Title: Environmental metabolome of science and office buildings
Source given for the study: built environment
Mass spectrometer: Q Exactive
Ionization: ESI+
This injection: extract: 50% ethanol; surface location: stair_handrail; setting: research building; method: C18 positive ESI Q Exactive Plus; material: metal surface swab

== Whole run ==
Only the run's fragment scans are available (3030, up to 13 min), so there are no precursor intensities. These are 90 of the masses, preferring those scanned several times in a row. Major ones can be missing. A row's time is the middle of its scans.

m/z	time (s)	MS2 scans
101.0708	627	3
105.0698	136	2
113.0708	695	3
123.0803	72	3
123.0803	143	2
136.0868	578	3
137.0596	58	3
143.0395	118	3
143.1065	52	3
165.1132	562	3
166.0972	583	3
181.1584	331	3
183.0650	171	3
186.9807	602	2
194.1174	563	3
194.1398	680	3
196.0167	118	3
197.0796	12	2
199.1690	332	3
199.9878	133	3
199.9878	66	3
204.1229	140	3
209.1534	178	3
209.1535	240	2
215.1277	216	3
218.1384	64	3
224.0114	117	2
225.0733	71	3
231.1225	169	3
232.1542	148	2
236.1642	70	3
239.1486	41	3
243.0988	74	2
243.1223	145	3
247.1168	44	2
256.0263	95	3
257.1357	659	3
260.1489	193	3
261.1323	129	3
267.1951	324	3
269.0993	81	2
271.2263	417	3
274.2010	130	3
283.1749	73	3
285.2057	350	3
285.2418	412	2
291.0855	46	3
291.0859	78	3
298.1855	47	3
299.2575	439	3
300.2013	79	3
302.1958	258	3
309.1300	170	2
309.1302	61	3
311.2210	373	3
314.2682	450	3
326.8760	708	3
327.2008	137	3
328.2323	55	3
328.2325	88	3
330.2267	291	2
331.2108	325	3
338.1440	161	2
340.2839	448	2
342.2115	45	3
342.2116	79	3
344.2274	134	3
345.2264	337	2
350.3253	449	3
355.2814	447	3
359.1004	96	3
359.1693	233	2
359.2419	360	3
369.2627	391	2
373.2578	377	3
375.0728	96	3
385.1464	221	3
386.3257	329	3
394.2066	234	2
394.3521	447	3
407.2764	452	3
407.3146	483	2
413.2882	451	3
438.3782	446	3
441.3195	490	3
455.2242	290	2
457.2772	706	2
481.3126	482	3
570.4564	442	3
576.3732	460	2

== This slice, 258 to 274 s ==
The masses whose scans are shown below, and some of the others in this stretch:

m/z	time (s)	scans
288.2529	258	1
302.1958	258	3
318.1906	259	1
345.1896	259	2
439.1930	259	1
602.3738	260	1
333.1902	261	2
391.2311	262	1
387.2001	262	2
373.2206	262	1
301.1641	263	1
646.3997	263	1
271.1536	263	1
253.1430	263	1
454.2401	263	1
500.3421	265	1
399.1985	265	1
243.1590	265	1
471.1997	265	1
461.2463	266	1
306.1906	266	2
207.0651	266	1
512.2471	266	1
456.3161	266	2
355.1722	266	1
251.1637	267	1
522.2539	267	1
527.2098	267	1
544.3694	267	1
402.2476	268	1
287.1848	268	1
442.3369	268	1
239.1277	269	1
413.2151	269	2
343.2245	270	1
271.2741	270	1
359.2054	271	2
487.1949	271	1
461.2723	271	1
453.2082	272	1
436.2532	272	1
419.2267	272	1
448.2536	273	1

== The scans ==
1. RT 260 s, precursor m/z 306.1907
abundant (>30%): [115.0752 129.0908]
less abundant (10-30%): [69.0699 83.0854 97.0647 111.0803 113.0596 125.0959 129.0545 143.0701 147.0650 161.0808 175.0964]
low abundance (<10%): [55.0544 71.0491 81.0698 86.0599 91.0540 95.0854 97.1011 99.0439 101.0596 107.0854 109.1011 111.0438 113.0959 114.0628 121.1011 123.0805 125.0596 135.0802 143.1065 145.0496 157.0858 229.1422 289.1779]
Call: C14H28NO6+; most likely C14H24O6 as [M+NH4]+. No structure assigned.
Peak assignments:
- 55.0544: C4H7+
- 69.0699: C5H9+
- 71.0491: C4H7O+
- 81.0698: C6H9+
- 83.0854: C6H11+
- 91.0540: C7H7+
- 95.0854: C7H11+
- 97.0647: C6H9O+
- 97.1011: C7H13+
- 99.0439: C5H7O2+
- 101.0596: C5H9O2+
- 107.0854: C8H11+
- 109.1011: C8H13+
- 111.0438: C6H7O2+
- 111.0803: C7H11O+
- 113.0596: C6H9O2+
- 113.0959: C7H13O+
- 115.0752: C6H11O2+
- 121.1011: C9H13+
- 123.0805: C8H11O+
- 125.0596: C7H9O2+
- 125.0959: C8H13O+
- 129.0545: C6H9O3+
- 129.0908: C7H13O2+
- 135.0802: C9H11O+
- 143.0701: C7H11O3+
- 143.1065: C8H15O2+
- 145.0496: C6H9O4+
- 147.0650: C6H11O4+
- 157.0858: C8H13O3+
- 161.0808: C7H13O4+
- 175.0964: C8H15O4+
- 229.1422: C12H21O4+

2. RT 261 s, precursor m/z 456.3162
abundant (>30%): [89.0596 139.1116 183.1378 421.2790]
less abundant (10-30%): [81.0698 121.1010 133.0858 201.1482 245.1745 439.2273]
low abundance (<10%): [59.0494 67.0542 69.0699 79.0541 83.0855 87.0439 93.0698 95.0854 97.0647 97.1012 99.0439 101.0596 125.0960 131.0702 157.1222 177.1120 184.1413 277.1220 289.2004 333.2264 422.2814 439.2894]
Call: C21H46NO9+; most likely C21H42O9 as [M+NH4]+. No structure assigned.
Candidates for C21H42O9 [M+NH4]+, with the chance of each:
- 7% O=C(CCCCCCCCO)OCCOCCOCCOCCOCCOCCO (in silico)
- 3% O=C(O)CCCCCCCCOCCOCCOCCOCCOCCOCCO (in silico)
- 90% something else
Peak assignments:
- 59.0494: C3H7O+
- 67.0542: C5H7+
- 69.0699: C5H9+
- 79.0541: C6H7+
- 81.0698: C6H9+
- 83.0855: C6H11+
- 87.0439: C4H7O2+
- 89.0596: C4H9O2+
- 93.0698: C7H9+
- 95.0854: C7H11+
- 97.0647: C6H9O+
- 97.1012: C7H13+
- 99.0439: C5H7O2+
- 101.0596: C5H9O2+
- 121.1010: C9H13+
- 125.0960: C8H13O+
- 131.0702: C6H11O3+
- 133.0858: C6H13O3+
- 139.1116: C9H15O+
- 157.1222: C9H17O2+
- 177.1120: C8H17O4+
- 183.1378: C11H19O2+
- 201.1482: C11H21O3+
- 245.1745: C13H25O4+
- 421.2790: C21H41O8+
- 439.2894: C21H43O9+

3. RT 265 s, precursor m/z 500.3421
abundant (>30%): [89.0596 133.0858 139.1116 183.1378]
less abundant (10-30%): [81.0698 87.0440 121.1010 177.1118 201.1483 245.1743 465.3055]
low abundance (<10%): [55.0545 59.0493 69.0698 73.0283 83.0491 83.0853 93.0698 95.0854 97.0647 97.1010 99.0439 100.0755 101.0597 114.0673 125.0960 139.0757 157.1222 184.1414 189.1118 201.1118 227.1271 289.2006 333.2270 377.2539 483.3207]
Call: C23H50NO10+; most likely C23H46O10 as [M+NH4]+. No structure assigned.
Peak assignments:
- 55.0545: C4H7+
- 59.0493: C3H7O+
- 69.0698: C5H9+
- 73.0283: C3H5O2+
- 81.0698: C6H9+
- 83.0491: C5H7O+
- 83.0853: C6H11+
- 87.0440: C4H7O2+
- 89.0596: C4H9O2+
- 93.0698: C7H9+
- 95.0854: C7H11+
- 97.0647: C6H9O+
- 97.1010: C7H13+
- 99.0439: C5H7O2+
- 101.0597: C5H9O2+
- 121.1010: C9H13+
- 125.0960: C8H13O+
- 133.0858: C6H13O3+
- 139.0757: C8H11O2+
- 139.1116: C9H15O+
- 157.1222: C9H17O2+
- 177.1118: C8H17O4+
- 183.1378: C11H19O2+
- 189.1118: C9H17O4+
- 201.1118: C10H17O4+
- 201.1483: C11H21O3+
- 227.1271: C12H19O4+
- 245.1743: C13H25O4+
- 465.3055: C23H45O9+

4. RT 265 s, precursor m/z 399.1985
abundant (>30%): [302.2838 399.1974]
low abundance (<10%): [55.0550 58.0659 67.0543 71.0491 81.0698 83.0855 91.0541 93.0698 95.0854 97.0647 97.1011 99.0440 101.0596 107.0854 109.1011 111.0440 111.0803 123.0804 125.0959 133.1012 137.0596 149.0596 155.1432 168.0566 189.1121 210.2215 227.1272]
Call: Fragments with one fitting formula: 125.0959 C8H13O+, 111.0440 C6H7O2+, 109.1011 C8H13+, 107.0854 C8H11+, 99.0440 C5H7O2+, 97.1011 C7H13+, 95.0854 C7H11+, 91.0541 C7H7+, 83.0855 C6H11+, 81.0698 C6H9+, 67.0543 C5H7+. No confident formula. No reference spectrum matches.

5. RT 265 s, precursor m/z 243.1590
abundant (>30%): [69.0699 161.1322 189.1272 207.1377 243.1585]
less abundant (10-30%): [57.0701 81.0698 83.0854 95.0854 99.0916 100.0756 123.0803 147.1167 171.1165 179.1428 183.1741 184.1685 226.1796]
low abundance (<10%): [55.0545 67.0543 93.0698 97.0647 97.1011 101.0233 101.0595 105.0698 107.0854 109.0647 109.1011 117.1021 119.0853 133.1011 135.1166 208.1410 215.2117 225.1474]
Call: C13H23O4+; most likely C13H22O4 as [M+H]+. No structure assigned.
Peak assignments:
- 55.0545: C4H7+
- 57.0701: C4H9+
- 67.0543: C5H7+
- 69.0699: C5H9+
- 81.0698: C6H9+
- 83.0854: C6H11+
- 93.0698: C7H9+
- 95.0854: C7H11+
- 97.0647: C6H9O+
- 97.1011: C7H13+
- 101.0233: C4H5O3+
- 101.0595: C5H9O2+
- 105.0698: C8H9+
- 107.0854: C8H11+
- 109.0647: C7H9O+
- 109.1011: C8H13+
- 119.0853: C9H11+
- 123.0803: C8H11O+
- 133.1011: C10H13+
- 135.1166: C10H15+
- 147.1167: C11H15+
- 161.1322: C12H17+
- 171.1165: C13H15+
- 179.1428: C12H19O+
- 189.1272: C13H17O+
- 207.1377: C13H19O2+
- 225.1474: C13H21O3+
- 243.1585: precursor

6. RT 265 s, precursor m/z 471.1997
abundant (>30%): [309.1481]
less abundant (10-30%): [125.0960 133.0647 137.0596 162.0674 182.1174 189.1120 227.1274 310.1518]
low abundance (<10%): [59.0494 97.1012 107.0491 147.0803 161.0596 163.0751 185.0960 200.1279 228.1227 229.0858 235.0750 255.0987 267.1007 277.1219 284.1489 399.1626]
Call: Ion formula probably C26H31O8+.
Peak assignments:
- 59.0494: C3H7O+
- 97.1012: C7H13+
- 107.0491: C7H7O+
- 125.0960: C8H13O+
- 133.0647: C9H9O+
- 137.0596: C8H9O2+
- 147.0803: C10H11O+
- 161.0596: C10H9O2+
- 162.0674: C10H10O2+•
- 163.0751: C10H11O2+
- 185.0960: C13H13O+
- 189.1120: C9H17O4+
- 227.1274: C12H19O4+
- 229.0858: C14H13O3+
- 235.0750: C16H11O2+
- 267.1007: C17H15O3+
- 277.1219: C19H17O2+
- 309.1481: C20H21O3+

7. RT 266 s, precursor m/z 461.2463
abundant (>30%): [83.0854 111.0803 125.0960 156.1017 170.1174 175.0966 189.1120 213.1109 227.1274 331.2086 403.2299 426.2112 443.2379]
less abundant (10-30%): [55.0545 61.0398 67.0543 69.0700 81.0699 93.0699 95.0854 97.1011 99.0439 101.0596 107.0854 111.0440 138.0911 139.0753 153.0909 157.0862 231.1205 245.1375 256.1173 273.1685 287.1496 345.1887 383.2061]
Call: Fragments with one fitting formula: 170.1174 C9H16NO2+, 157.0862 C8H13O3+, 156.1017 C8H14NO2+, 153.0909 C9H13O2+, 139.0753 C8H11O2+, 138.0911 C8H12NO+, 125.0960 C8H13O+, 111.0803 C7H11O+, 111.0440 C6H7O2+, 107.0854 C8H11+, 101.0596 C5H9O2+, 99.0439 C5H7O2+, 97.1011 C7H13+, 95.0854 C7H11+, 93.0699 C7H9+, 83.0854 C6H11+, 81.0699 C6H9+, 69.0700 C5H9+, 67.0543 C5H7+, 55.0545 C4H7+. No confident formula. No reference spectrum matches.

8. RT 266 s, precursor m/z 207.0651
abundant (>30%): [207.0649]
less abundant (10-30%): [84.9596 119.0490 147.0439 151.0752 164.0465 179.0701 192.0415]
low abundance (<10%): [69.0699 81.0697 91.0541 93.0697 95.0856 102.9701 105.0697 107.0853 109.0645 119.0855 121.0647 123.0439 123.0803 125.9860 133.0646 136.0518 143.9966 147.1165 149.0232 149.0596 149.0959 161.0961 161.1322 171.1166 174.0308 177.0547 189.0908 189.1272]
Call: Composition C11H11O4+; not identified further.
Peak assignments:
- 91.0541: C7H7+
- 93.0697: C7H9+
- 105.0697: C8H9+
- 107.0853: C8H11+
- 109.0645: C7H9O+
- 119.0490: C8H7O+
- 119.0855: C9H11+
- 121.0647: C8H9O+
- 123.0439: C7H7O2+
- 123.0803: C8H11O+
- 133.0646: C9H9O+
- 136.0518: C8H8O2+•
- 147.0439: C9H7O2+
- 149.0232: C8H5O3+
- 149.0596: C9H9O2+
- 151.0752: C9H11O2+
- 164.0465: C9H8O3+•
- 177.0547: C10H9O3+
- 179.0701: C10H11O3+
- 192.0415: C10H8O4+•
- 207.0649: precursor

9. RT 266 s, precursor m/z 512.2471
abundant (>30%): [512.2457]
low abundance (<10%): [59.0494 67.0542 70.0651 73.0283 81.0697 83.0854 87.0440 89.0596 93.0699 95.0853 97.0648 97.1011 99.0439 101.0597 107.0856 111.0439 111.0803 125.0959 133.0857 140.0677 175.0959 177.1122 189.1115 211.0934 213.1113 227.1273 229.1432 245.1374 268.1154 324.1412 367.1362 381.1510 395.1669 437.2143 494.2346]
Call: Ion formula probably C23H39NNaO10+. This ion alone may not settle the call.
Peak assignments:
- 59.0494: C3H7O+
- 67.0542: C5H7+
- 70.0651: C4H8N+
- 73.0283: C3H5O2+
- 81.0697: C6H9+
- 83.0854: C6H11+
- 87.0440: C4H7O2+
- 89.0596: C4H9O2+
- 93.0699: C7H9+
- 95.0853: C7H11+
- 97.0648: C6H9O+
- 97.1011: C7H13+
- 99.0439: C5H7O2+
- 101.0597: C5H9O2+
- 107.0856: C8H11+
- 111.0439: C6H7O2+
- 111.0803: C7H11O+
- 125.0959: C8H13O+
- 133.0857: C6H13O3+
- 140.0677: C5H11NNaO2+
- 175.0959: C8H15O4+
- 177.1122: C8H17O4+
- 189.1115: C9H17O4+
- 211.0934: C9H16NaO4+
- 213.1113: C11H17O4+
- 227.1273: C12H19O4+
- 229.1432: C12H21O4+
- 245.1374: C12H21O5+
- 268.1154: C11H19NNaO5+
- 324.1412: C14H23NNaO6+
- 367.1362: C16H24NaO8+
- 381.1510: C17H26NaO8+
- 395.1669: C18H28NaO8+
- 437.2143: C21H34NaO8+
- 494.2346: C23H37NNaO9+
- 512.2457: precursor

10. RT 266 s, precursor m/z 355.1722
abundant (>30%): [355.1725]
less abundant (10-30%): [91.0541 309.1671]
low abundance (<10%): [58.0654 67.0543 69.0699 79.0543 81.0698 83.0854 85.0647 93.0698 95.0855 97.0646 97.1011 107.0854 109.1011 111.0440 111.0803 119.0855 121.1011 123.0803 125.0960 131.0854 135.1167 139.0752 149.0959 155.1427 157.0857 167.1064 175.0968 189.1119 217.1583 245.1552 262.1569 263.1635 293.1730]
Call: Ion formula probably C16H28NaO7+.
Peak assignments:
- 67.0543: C5H7+
- 69.0699: C5H9+
- 79.0543: C6H7+
- 81.0698: C6H9+
- 83.0854: C6H11+
- 85.0647: C5H9O+
- 91.0541: C7H7+
- 93.0698: C7H9+
- 95.0855: C7H11+
- 97.0646: C6H9O+
- 97.1011: C7H13+
- 107.0854: C8H11+
- 109.1011: C8H13+
- 111.0440: C6H7O2+
- 111.0803: C7H11O+
- 119.0855: C9H11+
- 121.1011: C9H13+
- 123.0803: C8H11O+
- 125.0960: C8H13O+
- 131.0854: C10H11+
- 135.1167: C10H15+
- 139.0752: C8H11O2+
- 149.0959: C10H13O+
- 155.1427: C10H19O+
- 157.0857: C8H13O3+
- 167.1064: C10H15O2+
- 175.0968: C8H15O4+
- 189.1119: C9H17O4+
- 217.1583: C15H21O+
- 262.1569: C16H22O3+•
- 263.1635: C16H23O3+
- 293.1730: C15H26NaO4+
- 309.1671: C15H26NaO5+
- 355.1725: precursor

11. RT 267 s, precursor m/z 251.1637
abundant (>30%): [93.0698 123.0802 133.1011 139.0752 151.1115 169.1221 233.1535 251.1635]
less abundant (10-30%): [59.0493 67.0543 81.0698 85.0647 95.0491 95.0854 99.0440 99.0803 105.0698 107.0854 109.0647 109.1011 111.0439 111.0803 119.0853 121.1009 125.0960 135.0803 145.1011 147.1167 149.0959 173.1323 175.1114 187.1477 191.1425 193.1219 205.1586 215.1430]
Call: Composition C15H23O3+; not identified further.
Peak assignments:
- 59.0493: C3H7O+
- 67.0543: C5H7+
- 81.0698: C6H9+
- 85.0647: C5H9O+
- 93.0698: C7H9+
- 95.0491: C6H7O+
- 95.0854: C7H11+
- 99.0440: C5H7O2+
- 99.0803: C6H11O+
- 105.0698: C8H9+
- 107.0854: C8H11+
- 109.0647: C7H9O+
- 109.1011: C8H13+
- 111.0439: C6H7O2+
- 111.0803: C7H11O+
- 119.0853: C9H11+
- 121.1009: C9H13+
- 123.0802: C8H11O+
- 125.0960: C8H13O+
- 133.1011: C10H13+
- 135.0803: C9H11O+
- 139.0752: C8H11O2+
- 145.1011: C11H13+
- 147.1167: C11H15+
- 149.0959: C10H13O+
- 151.1115: C10H15O+
- 169.1221: C10H17O2+
- 173.1323: C13H17+
- 175.1114: C12H15O+
- 187.1477: C14H19+
- 191.1425: C13H19O+
- 193.1219: C12H17O2+
- 205.1586: C14H21O+
- 215.1430: C15H19O+
- 233.1535: C15H21O2+
- 251.1635: precursor

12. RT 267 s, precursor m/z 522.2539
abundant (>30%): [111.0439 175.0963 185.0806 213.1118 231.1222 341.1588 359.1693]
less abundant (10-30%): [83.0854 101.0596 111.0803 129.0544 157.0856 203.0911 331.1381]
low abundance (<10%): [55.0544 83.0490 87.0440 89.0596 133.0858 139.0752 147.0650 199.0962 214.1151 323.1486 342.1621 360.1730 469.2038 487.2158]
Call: Ion formula probably C23H40NO12+.
Peak assignments:
- 55.0544: C4H7+
- 83.0490: C5H7O+
- 83.0854: C6H11+
- 87.0440: C4H7O2+
- 89.0596: C4H9O2+
- 101.0596: C5H9O2+
- 111.0439: C6H7O2+
- 111.0803: C7H11O+
- 129.0544: C6H9O3+
- 133.0858: C6H13O3+
- 139.0752: C8H11O2+
- 147.0650: C6H11O4+
- 157.0856: C8H13O3+
- 175.0963: C8H15O4+
- 185.0806: C9H13O4+
- 199.0962: C10H15O4+
- 203.0911: C9H15O5+
- 213.1118: C11H17O4+
- 231.1222: C11H19O5+
- 331.1381: C15H23O8+
- 341.1588: C17H25O7+
- 359.1693: C17H27O8+
- 487.2158: C23H35O11+

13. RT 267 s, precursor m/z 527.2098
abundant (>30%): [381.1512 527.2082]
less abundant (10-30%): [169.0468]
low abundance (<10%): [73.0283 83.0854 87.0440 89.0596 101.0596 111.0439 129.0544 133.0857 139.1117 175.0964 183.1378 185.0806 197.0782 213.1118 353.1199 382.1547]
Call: Ion formula probably C23H36NaO12+.
Peak assignments:
- 73.0283: C3H5O2+
- 83.0854: C6H11+
- 87.0440: C4H7O2+
- 89.0596: C4H9O2+
- 101.0596: C5H9O2+
- 111.0439: C6H7O2+
- 129.0544: C6H9O3+
- 133.0857: C6H13O3+
- 139.1117: C9H15O+
- 169.0468: C6H10NaO4+
- 175.0964: C8H15O4+
- 183.1378: C11H19O2+
- 185.0806: C9H13O4+
- 197.0782: C8H14NaO4+
- 213.1118: C11H17O4+
- 353.1199: C15H22NaO8+
- 381.1512: C17H26NaO8+
- 527.2082: precursor

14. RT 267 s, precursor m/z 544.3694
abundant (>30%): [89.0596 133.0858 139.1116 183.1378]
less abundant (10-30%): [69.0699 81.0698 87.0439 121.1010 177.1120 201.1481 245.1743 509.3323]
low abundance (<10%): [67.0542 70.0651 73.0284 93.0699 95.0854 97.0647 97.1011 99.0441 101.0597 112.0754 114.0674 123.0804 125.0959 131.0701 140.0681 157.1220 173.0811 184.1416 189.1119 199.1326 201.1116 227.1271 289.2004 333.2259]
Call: C25H54NO11+; most likely C25H50O11 as [M+NH4]+. No structure assigned.
Peak assignments:
- 67.0542: C5H7+
- 69.0699: C5H9+
- 73.0284: C3H5O2+
- 81.0698: C6H9+
- 87.0439: C4H7O2+
- 89.0596: C4H9O2+
- 93.0699: C7H9+
- 95.0854: C7H11+
- 97.0647: C6H9O+
- 97.1011: C7H13+
- 99.0441: C5H7O2+
- 101.0597: C5H9O2+
- 121.1010: C9H13+
- 123.0804: C8H11O+
- 125.0959: C8H13O+
- 131.0701: C6H11O3+
- 133.0858: C6H13O3+
- 139.1116: C9H15O+
- 157.1220: C9H17O2+
- 173.0811: C8H13O4+
- 177.1120: C8H17O4+
- 183.1378: C11H19O2+
- 189.1119: C9H17O4+
- 199.1326: C11H19O3+
- 201.1116: C10H17O4+
- 201.1481: C11H21O3+
- 227.1271: C12H19O4+
- 245.1743: C13H25O4+
- 289.2004: C15H29O5+
- 509.3323: C25H49O10+

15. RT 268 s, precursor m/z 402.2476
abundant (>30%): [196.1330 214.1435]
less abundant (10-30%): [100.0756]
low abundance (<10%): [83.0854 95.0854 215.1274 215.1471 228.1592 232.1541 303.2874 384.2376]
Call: C20H36NO7+; most likely C20H35NO7 as [M+H]+. No structure assigned.
Candidates for C20H35NO7 [M+H]+, with the chance of each:
- 14% O=C(O)CCCCCCCC(=O)NCCOC(=O)CCCCCCCC(=O)O (in silico)
- 86% something else
Peak assignments:
- 83.0854: C6H11+
- 95.0854: C7H11+
- 100.0756: C5H10NO+
- 196.1330: C11H18NO2+
- 214.1435: C11H20NO3+
- 215.1274: C11H19O4+
- 228.1592: C12H22NO3+
- 232.1541: C11H22NO4+
- 384.2376: C20H34NO6+

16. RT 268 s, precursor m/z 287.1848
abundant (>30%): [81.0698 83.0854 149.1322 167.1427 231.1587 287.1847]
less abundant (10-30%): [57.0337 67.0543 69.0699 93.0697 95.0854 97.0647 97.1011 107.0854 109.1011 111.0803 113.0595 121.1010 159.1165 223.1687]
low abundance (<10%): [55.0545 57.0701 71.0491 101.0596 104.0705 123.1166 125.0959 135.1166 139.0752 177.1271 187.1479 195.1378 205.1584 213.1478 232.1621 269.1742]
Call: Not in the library, but it fragments like Dodecanedioic acid (O=C(O)CCCCCCCCCCC(=O)O) offset by +56.0262 = +C3H4O. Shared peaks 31, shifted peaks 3. Ion C15H27O5+, neutral C15H26O5. The scaffold is a hypothesis.
Peak assignments:
- 55.0545: C4H7+
- 57.0337: C3H5O+
- 57.0701: C4H9+
- 67.0543: C5H7+
- 69.0699: C5H9+
- 71.0491: C4H7O+
- 81.0698: C6H9+
- 83.0854: C6H11+
- 93.0697: C7H9+
- 95.0854: C7H11+
- 97.0647: C6H9O+
- 97.1011: C7H13+
- 101.0596: C5H9O2+
- 107.0854: C8H11+
- 109.1011: C8H13+
- 111.0803: C7H11O+
- 113.0595: C6H9O2+
- 121.1010: C9H13+
- 123.1166: C9H15+
- 125.0959: C8H13O+
- 135.1166: C10H15+
- 139.0752: C8H11O2+
- 149.1322: C11H17+
- 159.1165: C12H15+
- 167.1427: C11H19O+
- 177.1271: C12H17O+
- 195.1378: C12H19O2+
- 205.1584: C14H21O+
- 213.1478: C12H21O3+
- 223.1687: C14H23O2+
- 231.1587: C12H23O4+
- 269.1742: C15H25O4+
- 287.1847: precursor

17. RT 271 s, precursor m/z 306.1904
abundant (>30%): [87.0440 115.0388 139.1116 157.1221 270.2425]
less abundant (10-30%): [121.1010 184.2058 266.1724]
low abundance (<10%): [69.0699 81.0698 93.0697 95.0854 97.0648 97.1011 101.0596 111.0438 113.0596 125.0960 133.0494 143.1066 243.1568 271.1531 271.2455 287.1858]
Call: C14H28NO6+; most likely C14H24O6 as [M+NH4]+. No structure assigned.
Peak assignments:
- 69.0699: C5H9+
- 81.0698: C6H9+
- 87.0440: C4H7O2+
- 93.0697: C7H9+
- 95.0854: C7H11+
- 97.0648: C6H9O+
- 97.1011: C7H13+
- 101.0596: C5H9O2+
- 111.0438: C6H7O2+
- 113.0596: C6H9O2+
- 115.0388: C5H7O3+
- 121.1010: C9H13+
- 125.0960: C8H13O+
- 133.0494: C5H9O4+
- 139.1116: C9H15O+
- 143.1066: C8H15O2+
- 157.1221: C9H17O2+
- 184.2058: C12H26N+
- 271.1531: C14H23O5+

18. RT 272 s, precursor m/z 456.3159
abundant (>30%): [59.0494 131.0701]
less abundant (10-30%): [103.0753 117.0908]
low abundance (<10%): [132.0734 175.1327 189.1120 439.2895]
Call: C21H46NO9+; most likely C21H42O9 as [M+NH4]+. No structure assigned.
Candidates for C21H42O9 [M+NH4]+, with the chance of each:
- 15% CC(O)COC(C)COC(C)COC(C)COC(C)COC(C)COC(C)C(=O)O (in silico)
- 5% CC(O)COC(C)COC(C)COC(C)COC(C)COC(C)COCCC(=O)O
- 80% something else
Peak assignments:
- 59.0494: C3H7O+
- 103.0753: C5H11O2+
- 117.0908: C6H13O2+
- 131.0701: C6H11O3+
- 175.1327: C9H19O3+
- 189.1120: C9H17O4+
- 439.2895: C21H43O9+

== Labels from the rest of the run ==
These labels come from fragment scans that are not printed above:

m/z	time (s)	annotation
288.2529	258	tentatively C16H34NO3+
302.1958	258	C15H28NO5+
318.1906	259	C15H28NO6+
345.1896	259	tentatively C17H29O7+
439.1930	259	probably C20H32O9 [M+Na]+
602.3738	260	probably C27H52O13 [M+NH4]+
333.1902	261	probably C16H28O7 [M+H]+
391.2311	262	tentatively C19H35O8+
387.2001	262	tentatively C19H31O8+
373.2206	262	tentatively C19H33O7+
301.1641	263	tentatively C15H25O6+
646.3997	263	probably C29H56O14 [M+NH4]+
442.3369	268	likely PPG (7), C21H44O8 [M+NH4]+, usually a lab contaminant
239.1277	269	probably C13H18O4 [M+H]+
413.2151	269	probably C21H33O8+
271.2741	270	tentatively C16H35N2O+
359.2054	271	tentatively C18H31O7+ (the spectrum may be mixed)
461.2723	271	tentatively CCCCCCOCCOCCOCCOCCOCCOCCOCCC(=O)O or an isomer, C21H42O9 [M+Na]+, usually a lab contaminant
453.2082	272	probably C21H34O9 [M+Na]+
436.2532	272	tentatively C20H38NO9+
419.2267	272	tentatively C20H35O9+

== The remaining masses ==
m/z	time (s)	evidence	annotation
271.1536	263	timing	probably [M+H-H2O]+ of the molecule that gives 306.1906 (C14H24O6)
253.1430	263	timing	probably [M+H-2H2O]+ of the molecule that gives 306.1906 (C14H24O6)
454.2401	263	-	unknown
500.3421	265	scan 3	probably C23H46O10 [M+NH4]+
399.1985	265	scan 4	unknown
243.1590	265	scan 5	probably C13H22O4 [M+H]+
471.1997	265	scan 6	tentatively C26H31O8+
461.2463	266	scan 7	unknown
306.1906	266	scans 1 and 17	probably C14H24O6 [M+NH4]+
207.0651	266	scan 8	C11H11O4+
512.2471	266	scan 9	tentatively C23H39NNaO10+
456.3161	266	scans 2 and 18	probably C21H42O9 [M+NH4]+
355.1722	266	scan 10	tentatively C16H28NaO7+
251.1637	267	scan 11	C15H23O3+
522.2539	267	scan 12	tentatively C23H40NO12+
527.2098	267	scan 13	tentatively C23H36NaO12+
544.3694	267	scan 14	probably C25H50O11 [M+NH4]+
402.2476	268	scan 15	probably C20H35NO7 [M+H]+
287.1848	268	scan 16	C15H27O5+
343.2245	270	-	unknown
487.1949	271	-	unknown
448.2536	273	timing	probably [M+NH4]+ of the molecule that gives 453.2082 (C21H34O9)

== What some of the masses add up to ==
- At 266 s, 3 masses probably come from one molecule, C14H24O6: 306.1906 [M+NH4]+, 271.1536 [M+H-H2O]+ and 253.1430 [M+H-2H2O]+.
- At 272 s, 2 masses probably come from one molecule, C21H34O9: 453.2082 [M+Na]+ and 448.2536 [M+NH4]+.